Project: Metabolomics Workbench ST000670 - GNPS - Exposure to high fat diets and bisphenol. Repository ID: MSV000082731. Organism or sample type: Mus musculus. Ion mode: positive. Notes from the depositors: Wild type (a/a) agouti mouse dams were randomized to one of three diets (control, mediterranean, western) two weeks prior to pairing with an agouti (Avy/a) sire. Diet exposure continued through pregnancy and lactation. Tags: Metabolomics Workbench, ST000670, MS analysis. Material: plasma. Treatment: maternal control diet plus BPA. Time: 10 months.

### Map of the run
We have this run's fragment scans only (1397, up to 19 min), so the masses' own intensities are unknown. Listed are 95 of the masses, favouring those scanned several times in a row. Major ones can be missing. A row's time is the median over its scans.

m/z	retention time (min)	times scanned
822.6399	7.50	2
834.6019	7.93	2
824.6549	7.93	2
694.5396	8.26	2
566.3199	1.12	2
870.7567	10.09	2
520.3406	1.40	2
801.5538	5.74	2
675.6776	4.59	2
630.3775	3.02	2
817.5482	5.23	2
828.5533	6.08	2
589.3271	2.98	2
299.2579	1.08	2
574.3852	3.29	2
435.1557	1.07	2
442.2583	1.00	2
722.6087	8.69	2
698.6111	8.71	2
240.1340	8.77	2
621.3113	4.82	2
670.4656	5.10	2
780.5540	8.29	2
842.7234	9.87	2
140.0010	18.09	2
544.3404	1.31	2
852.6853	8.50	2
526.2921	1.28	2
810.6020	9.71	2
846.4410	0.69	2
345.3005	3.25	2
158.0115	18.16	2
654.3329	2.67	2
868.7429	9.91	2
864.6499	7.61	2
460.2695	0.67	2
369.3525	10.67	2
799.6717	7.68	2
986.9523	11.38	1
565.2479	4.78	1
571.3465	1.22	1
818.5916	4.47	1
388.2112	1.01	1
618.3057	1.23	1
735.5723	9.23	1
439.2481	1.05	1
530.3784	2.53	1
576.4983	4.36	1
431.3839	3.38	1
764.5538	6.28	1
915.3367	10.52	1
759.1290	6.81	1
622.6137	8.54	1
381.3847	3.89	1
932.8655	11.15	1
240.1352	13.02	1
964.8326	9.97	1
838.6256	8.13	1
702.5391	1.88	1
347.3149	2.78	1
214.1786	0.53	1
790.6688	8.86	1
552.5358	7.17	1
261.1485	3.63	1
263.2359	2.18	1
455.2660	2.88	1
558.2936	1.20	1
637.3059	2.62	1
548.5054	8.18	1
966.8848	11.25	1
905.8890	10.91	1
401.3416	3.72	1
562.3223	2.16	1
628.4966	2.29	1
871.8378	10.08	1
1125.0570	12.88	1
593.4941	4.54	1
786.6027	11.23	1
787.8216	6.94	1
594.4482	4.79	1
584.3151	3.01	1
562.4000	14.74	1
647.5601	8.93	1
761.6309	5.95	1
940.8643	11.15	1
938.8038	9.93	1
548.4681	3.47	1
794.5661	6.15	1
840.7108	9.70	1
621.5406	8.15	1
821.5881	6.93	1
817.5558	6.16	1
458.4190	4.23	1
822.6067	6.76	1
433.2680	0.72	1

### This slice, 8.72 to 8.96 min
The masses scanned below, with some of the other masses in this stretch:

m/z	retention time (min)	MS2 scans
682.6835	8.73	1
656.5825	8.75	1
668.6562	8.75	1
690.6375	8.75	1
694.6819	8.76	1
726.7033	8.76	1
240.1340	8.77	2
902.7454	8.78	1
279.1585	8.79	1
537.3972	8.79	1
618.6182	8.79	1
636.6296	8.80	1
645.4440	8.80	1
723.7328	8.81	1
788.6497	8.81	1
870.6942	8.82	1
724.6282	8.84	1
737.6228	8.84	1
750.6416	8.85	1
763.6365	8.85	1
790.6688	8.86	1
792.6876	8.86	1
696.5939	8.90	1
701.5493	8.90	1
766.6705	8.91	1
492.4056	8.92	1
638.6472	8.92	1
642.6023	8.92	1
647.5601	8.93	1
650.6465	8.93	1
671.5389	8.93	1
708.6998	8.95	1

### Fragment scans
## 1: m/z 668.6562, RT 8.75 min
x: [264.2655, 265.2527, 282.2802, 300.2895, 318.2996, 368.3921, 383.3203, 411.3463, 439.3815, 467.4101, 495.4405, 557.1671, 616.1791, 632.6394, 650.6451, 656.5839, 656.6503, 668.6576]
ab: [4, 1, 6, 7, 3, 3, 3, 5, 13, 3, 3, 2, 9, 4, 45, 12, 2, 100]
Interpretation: Ion C42H86NO4+, likely [M+H]+ of C42H85NO4; structure open. (p = 0.81).
Annotated peaks:
- 668.6576 C42H86NO4+ precursor
- 650.6451 C42H84NO3+ (H2O lost)
- 318.2996 C18H40NO3+
- 300.2895 C18H38NO2+
- 282.2802 C18H36NO+

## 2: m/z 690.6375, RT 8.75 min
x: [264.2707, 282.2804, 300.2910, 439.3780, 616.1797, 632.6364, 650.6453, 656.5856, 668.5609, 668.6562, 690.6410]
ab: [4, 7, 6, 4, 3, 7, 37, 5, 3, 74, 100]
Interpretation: Elutes with scan 1, and together they fit one molecule, C42H85NO4, as [M+H]+ there and [M+Na]+ here. So this ion is probably C42H85NNaO4+.

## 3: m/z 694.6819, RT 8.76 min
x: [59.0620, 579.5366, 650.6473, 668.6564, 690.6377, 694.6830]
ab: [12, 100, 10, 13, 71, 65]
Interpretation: Likely inorganic or metal-containing ion. (p = 0.80)

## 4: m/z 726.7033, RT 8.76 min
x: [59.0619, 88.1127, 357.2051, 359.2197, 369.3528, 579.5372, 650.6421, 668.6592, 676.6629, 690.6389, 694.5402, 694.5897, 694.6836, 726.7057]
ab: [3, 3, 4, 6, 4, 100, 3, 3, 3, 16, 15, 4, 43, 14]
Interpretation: Ranked ion formulas (unconfirmed): C45H92NO5+, score 0.13. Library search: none.

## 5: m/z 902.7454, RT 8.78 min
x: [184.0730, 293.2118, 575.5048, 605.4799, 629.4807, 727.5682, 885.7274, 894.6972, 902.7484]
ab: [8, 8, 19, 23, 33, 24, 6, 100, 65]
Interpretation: Composition C55H100NO8+; not identified further. A better scan would help confirm this.

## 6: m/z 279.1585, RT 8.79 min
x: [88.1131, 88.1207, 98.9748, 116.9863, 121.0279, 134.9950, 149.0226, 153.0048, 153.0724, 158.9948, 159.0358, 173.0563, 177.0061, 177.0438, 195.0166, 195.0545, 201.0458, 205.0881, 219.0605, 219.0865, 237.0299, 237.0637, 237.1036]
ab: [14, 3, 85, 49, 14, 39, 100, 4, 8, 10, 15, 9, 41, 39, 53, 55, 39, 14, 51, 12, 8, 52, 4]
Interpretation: Ion C16H23O4+, likely [M+H]+ of C16H22O4; structure open. Much of the strong signal is not assigned to this ion.

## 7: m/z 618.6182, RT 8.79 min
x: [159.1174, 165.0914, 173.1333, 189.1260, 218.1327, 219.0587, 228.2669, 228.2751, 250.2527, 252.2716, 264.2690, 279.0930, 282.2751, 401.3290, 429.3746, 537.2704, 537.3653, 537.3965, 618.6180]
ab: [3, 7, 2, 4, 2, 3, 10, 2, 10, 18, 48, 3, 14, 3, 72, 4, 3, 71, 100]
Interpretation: Tentative composition C41H80NO2+. A better scan would help confirm this.

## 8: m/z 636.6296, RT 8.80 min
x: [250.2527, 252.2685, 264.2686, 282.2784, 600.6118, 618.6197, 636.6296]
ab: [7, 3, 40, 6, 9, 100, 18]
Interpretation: Cer 18:1;O2/23:0, C41H81NO3, [M+H]+; ceramide by its class-specific fragments.
Annotated peaks:
- 636.6296 C41H82NO3+ precursor
- 618.6197 C41H80NO2+ (H2O lost)
- 600.6118 C41H78NO+ (2 H2O lost)
- 282.2784 C18H36NO+
- 264.2686 C18H34N+
- 250.2527 C17H32N+

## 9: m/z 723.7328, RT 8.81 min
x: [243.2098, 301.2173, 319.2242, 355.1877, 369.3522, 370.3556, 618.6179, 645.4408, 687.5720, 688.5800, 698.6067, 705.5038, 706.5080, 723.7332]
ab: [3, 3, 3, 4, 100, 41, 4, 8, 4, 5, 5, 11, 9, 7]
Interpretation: Ranked ion formulas (unconfirmed): C46H95N2O3+, score 0.50. The first would be C46H94N2O3 as [M+H]+. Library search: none.

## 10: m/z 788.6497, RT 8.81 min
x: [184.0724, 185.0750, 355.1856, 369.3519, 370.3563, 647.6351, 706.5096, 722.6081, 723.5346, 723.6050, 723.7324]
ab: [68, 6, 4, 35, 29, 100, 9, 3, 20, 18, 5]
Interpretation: Composition C45H91NO7P+; not identified further. (p = 0.99). Likely class: Glycerophospholipids.
Annotated peaks:
- 723.6050 C44H84O5P+
- 647.6351 C43H83O3+
- 369.3519 C27H45+
- 184.0724 C5H15NO4P+

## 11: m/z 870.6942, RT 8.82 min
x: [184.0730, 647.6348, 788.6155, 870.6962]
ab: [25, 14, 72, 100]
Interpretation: [M+H]+ of PC 42:2, C50H96NO8P. (p = 0.90).
Annotated peaks:
- 870.6962 C50H97NO8P+ precursor
- 788.6155 C44H87NO8P+ (C6H10 lost)
- 647.6348 C43H83O3+
- 184.0730 C5H15NO4P+

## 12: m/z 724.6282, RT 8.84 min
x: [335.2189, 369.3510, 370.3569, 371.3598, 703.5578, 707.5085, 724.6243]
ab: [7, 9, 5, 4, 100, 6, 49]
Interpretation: Tentative composition C47H82NO4+. A better scan would help confirm this. Much of the strong signal is not assigned to this ion.

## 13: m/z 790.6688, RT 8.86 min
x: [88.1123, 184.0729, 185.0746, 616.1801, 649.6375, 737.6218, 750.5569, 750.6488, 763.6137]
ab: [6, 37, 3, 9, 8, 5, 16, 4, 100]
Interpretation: Tentative composition C45H93NO7P+.

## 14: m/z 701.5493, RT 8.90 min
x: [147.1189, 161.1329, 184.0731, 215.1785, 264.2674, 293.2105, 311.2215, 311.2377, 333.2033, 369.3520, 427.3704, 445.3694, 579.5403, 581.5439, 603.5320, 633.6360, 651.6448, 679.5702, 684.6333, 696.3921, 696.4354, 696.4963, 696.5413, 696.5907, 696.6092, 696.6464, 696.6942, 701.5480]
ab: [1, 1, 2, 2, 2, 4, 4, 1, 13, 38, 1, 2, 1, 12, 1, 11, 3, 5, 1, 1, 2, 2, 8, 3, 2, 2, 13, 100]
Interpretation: Ion C45H74NaO4+, likely [M+Na]+ of C45H74O4; structure open. (p = 0.90). Likely class: Steroids and steroid derivatives. Another ion of the same compound would help confirm this.
Annotated peaks:
- 701.5480 C45H74NaO4+ precursor
- 333.2033 C18H30NaO4+

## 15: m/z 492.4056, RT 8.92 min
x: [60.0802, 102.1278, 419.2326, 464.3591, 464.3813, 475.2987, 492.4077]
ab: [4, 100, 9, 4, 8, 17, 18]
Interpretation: Tentative composition C30H54NO4+. A better scan would help confirm this. (p = 0.76).
Annotated peaks:
- 492.4077 C30H54NO4+ precursor
- 102.1278 C6H16N+
- 60.0802 C3H10N+

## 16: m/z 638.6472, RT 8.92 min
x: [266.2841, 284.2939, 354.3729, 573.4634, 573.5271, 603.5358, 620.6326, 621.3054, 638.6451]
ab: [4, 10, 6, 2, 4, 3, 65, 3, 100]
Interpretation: Probably Cer 41:0;O2, C41H83NO3, as [M+H]+. (p = 0.79).
Annotated peaks:
- 638.6451 C41H84NO3+ precursor
- 620.6326 C41H82NO2+ (H2O lost)
- 354.3729 C23H48NO+
- 284.2939 C18H38NO+
- 266.2841 C18H36N+

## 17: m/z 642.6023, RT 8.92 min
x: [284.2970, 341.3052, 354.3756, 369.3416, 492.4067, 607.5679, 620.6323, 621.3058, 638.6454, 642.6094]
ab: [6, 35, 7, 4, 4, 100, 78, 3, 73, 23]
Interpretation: Fragments are those of a diacylglycerol. Mass fits DG 18:0_18:0, C39H76O5, as [M+NH4]+.
Annotated peaks:
- 642.6094 C39H80NO5+ precursor
- 607.5679 C39H75O4+ (H2O + NH3 lost)
- 354.3756 C23H48NO+
- 341.3052 C21H41O3+
- 284.2970 C18H38NO+

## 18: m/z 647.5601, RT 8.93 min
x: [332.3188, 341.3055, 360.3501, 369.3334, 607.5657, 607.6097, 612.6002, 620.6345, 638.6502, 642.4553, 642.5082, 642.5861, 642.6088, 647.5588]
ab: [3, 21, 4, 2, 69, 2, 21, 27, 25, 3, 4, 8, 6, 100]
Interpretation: Comes out with scan 17, and together they fit one molecule, C39H76O5, as [M+NH4]+ there and [M+Na]+ here. Without that clue: Likely inorganic or metal-containing ion. (p = 0.80)

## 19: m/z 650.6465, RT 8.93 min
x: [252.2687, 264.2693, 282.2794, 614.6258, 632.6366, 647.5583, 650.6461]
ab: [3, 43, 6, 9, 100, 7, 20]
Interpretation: The fragments point to ceramide: Cer 18:1;O2/24:0, C42H83NO3, [M+H]+.
Annotated peaks:
- 650.6461 C42H84NO3+ precursor
- 632.6366 C42H82NO2+ (H2O lost)
- 614.6258 C42H80NO+ (2 H2O lost)
- 282.2794 C18H36NO+
- 264.2693 C18H34N+

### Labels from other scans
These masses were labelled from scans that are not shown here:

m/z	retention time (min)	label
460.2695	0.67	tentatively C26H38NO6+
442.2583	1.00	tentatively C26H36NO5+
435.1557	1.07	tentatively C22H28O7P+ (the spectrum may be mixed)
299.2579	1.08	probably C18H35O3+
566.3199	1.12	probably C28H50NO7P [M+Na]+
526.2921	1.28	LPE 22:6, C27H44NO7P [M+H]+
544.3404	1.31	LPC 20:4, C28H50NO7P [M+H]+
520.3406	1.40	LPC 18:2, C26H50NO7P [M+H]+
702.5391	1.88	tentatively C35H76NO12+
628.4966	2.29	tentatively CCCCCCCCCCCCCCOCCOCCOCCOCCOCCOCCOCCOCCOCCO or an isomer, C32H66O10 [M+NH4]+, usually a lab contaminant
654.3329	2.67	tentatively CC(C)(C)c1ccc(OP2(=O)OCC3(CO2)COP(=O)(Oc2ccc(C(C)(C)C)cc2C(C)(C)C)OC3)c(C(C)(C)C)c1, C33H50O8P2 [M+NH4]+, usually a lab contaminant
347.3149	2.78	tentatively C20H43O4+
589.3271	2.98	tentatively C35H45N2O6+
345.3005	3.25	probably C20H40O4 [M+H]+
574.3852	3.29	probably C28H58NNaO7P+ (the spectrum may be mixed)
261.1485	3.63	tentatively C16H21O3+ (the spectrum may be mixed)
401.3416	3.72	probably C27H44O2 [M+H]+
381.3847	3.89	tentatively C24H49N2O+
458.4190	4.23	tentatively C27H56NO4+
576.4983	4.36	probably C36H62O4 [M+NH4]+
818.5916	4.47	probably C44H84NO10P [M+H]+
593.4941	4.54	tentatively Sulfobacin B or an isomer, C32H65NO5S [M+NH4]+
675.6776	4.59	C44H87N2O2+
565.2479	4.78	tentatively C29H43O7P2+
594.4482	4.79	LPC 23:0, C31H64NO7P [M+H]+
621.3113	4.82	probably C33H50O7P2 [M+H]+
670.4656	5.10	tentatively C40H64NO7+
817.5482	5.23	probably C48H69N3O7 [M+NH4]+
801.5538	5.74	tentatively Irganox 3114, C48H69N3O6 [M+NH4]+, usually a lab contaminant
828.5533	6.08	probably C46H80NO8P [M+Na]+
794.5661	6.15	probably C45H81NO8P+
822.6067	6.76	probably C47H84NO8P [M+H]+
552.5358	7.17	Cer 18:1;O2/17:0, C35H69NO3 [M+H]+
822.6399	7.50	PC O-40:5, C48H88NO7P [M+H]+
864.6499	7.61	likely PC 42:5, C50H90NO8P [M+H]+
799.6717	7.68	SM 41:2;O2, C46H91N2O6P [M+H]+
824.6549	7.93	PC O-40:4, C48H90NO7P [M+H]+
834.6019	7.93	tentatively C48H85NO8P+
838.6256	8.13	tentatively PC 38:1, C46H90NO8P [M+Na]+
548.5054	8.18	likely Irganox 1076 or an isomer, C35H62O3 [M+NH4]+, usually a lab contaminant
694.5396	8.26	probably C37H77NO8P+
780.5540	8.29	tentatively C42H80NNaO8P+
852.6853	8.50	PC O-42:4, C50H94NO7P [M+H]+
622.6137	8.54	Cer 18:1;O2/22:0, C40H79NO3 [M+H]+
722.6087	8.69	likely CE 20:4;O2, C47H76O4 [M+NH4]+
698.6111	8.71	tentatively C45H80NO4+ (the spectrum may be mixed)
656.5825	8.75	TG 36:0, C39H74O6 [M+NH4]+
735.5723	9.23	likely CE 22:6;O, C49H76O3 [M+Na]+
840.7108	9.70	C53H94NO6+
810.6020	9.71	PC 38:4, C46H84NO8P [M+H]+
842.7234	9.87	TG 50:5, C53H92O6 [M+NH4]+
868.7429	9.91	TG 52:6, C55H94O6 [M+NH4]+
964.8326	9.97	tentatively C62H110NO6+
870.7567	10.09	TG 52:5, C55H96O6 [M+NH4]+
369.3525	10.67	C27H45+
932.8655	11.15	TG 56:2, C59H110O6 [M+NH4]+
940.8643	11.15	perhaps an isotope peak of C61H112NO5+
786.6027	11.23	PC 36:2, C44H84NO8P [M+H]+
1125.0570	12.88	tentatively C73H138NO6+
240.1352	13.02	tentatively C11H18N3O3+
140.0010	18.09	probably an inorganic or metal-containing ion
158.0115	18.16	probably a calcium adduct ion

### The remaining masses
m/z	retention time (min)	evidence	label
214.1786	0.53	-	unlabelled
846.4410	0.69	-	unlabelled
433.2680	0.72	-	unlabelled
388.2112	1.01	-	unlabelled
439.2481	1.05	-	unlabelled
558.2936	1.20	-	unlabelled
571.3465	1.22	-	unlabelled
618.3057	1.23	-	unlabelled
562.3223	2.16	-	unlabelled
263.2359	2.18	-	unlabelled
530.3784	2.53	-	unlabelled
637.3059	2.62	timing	probably [M+H]+ of the molecule that gives 654.3329 (C33H50O8P2), usually a lab contaminant
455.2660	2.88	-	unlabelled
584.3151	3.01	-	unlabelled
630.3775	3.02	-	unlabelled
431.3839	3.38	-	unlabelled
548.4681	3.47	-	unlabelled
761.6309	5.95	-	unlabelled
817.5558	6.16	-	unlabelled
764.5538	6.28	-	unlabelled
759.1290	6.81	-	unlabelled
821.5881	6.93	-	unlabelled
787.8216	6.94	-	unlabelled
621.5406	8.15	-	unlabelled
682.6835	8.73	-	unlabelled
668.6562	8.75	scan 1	probably C42H85NO4 [M+H]+
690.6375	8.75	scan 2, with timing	probably [M+Na]+ of the molecule that gives 668.6562 (C42H85NO4)
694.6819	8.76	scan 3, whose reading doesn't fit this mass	unlabelled
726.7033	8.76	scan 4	unlabelled
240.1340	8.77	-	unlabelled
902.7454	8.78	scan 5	probably C55H100NO8+
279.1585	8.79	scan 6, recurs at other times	probably C16H22O4 [M+H]+ (the spectrum may be mixed) (perhaps background, or a peak's tail)
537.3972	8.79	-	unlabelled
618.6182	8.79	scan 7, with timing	probably [M+H-H2O]+ of the molecule that gives 636.6296 (Cer 18:1;O2/23:0)
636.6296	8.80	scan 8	Cer 18:1;O2/23:0, C41H81NO3 [M+H]+
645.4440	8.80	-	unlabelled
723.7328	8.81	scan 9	unlabelled
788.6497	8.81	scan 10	C45H91NO7P+
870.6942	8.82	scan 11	PC 42:2, C50H96NO8P [M+H]+
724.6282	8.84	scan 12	tentatively C47H82NO4+ (the spectrum may be mixed)
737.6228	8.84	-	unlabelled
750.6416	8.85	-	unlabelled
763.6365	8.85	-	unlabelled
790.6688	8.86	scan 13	tentatively C45H93NO7P+
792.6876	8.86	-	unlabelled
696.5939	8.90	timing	probably [M+NH4]+ of the molecule that gives 701.5493 (C45H74O4)
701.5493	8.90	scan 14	probably C45H74O4 [M+Na]+
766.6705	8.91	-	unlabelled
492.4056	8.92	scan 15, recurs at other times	tentatively C30H54NO4+ (perhaps background, or a peak's tail)
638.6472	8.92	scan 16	likely Cer 41:0;O2, C41H83NO3 [M+H]+
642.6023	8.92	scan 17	DG 18:0_18:0, C39H76O5 [M+NH4]+
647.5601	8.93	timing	probably [M+Na]+ of the molecule that gives 642.6023 (DG 18:0_18:0)
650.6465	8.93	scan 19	Cer 18:1;O2/24:0, C42H83NO3 [M+H]+
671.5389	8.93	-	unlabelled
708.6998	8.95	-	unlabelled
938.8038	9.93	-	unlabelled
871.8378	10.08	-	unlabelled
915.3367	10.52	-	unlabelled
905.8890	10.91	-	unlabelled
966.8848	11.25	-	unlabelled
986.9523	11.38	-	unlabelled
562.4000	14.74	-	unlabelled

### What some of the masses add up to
- At 2.67 min, 2 masses probably come from one molecule, tentatively CC(C)(C)c1ccc(OP2(=O)OCC3(CO2)COP(=O)(Oc2ccc(C(C)(C)C)cc2C(C)(C)C)OC3)c(C(C)(C)C)c1 (C33H50O8P2), usually a lab contaminant: 654.3329 [M+NH4]+ and 637.3059 [M+H]+.
- At 8.75 min, 2 masses probably come from one molecule, C42H85NO4: 668.6562 [M+H]+ and 690.6375 [M+Na]+.
- At 8.80 min, 2 masses probably come from one molecule, Cer 18:1;O2/23:0 (C41H81NO3): 636.6296 [M+H]+ and 618.6182 [M+H-H2O]+.
- At 8.90 min, 2 masses probably come from one molecule, C45H74O4: 701.5493 [M+Na]+ and 696.5939 [M+NH4]+.
- At 8.92 min, 2 masses probably come from one molecule, DG 18:0_18:0 (C39H76O5): 642.6023 [M+NH4]+ and 647.5601 [M+Na]+.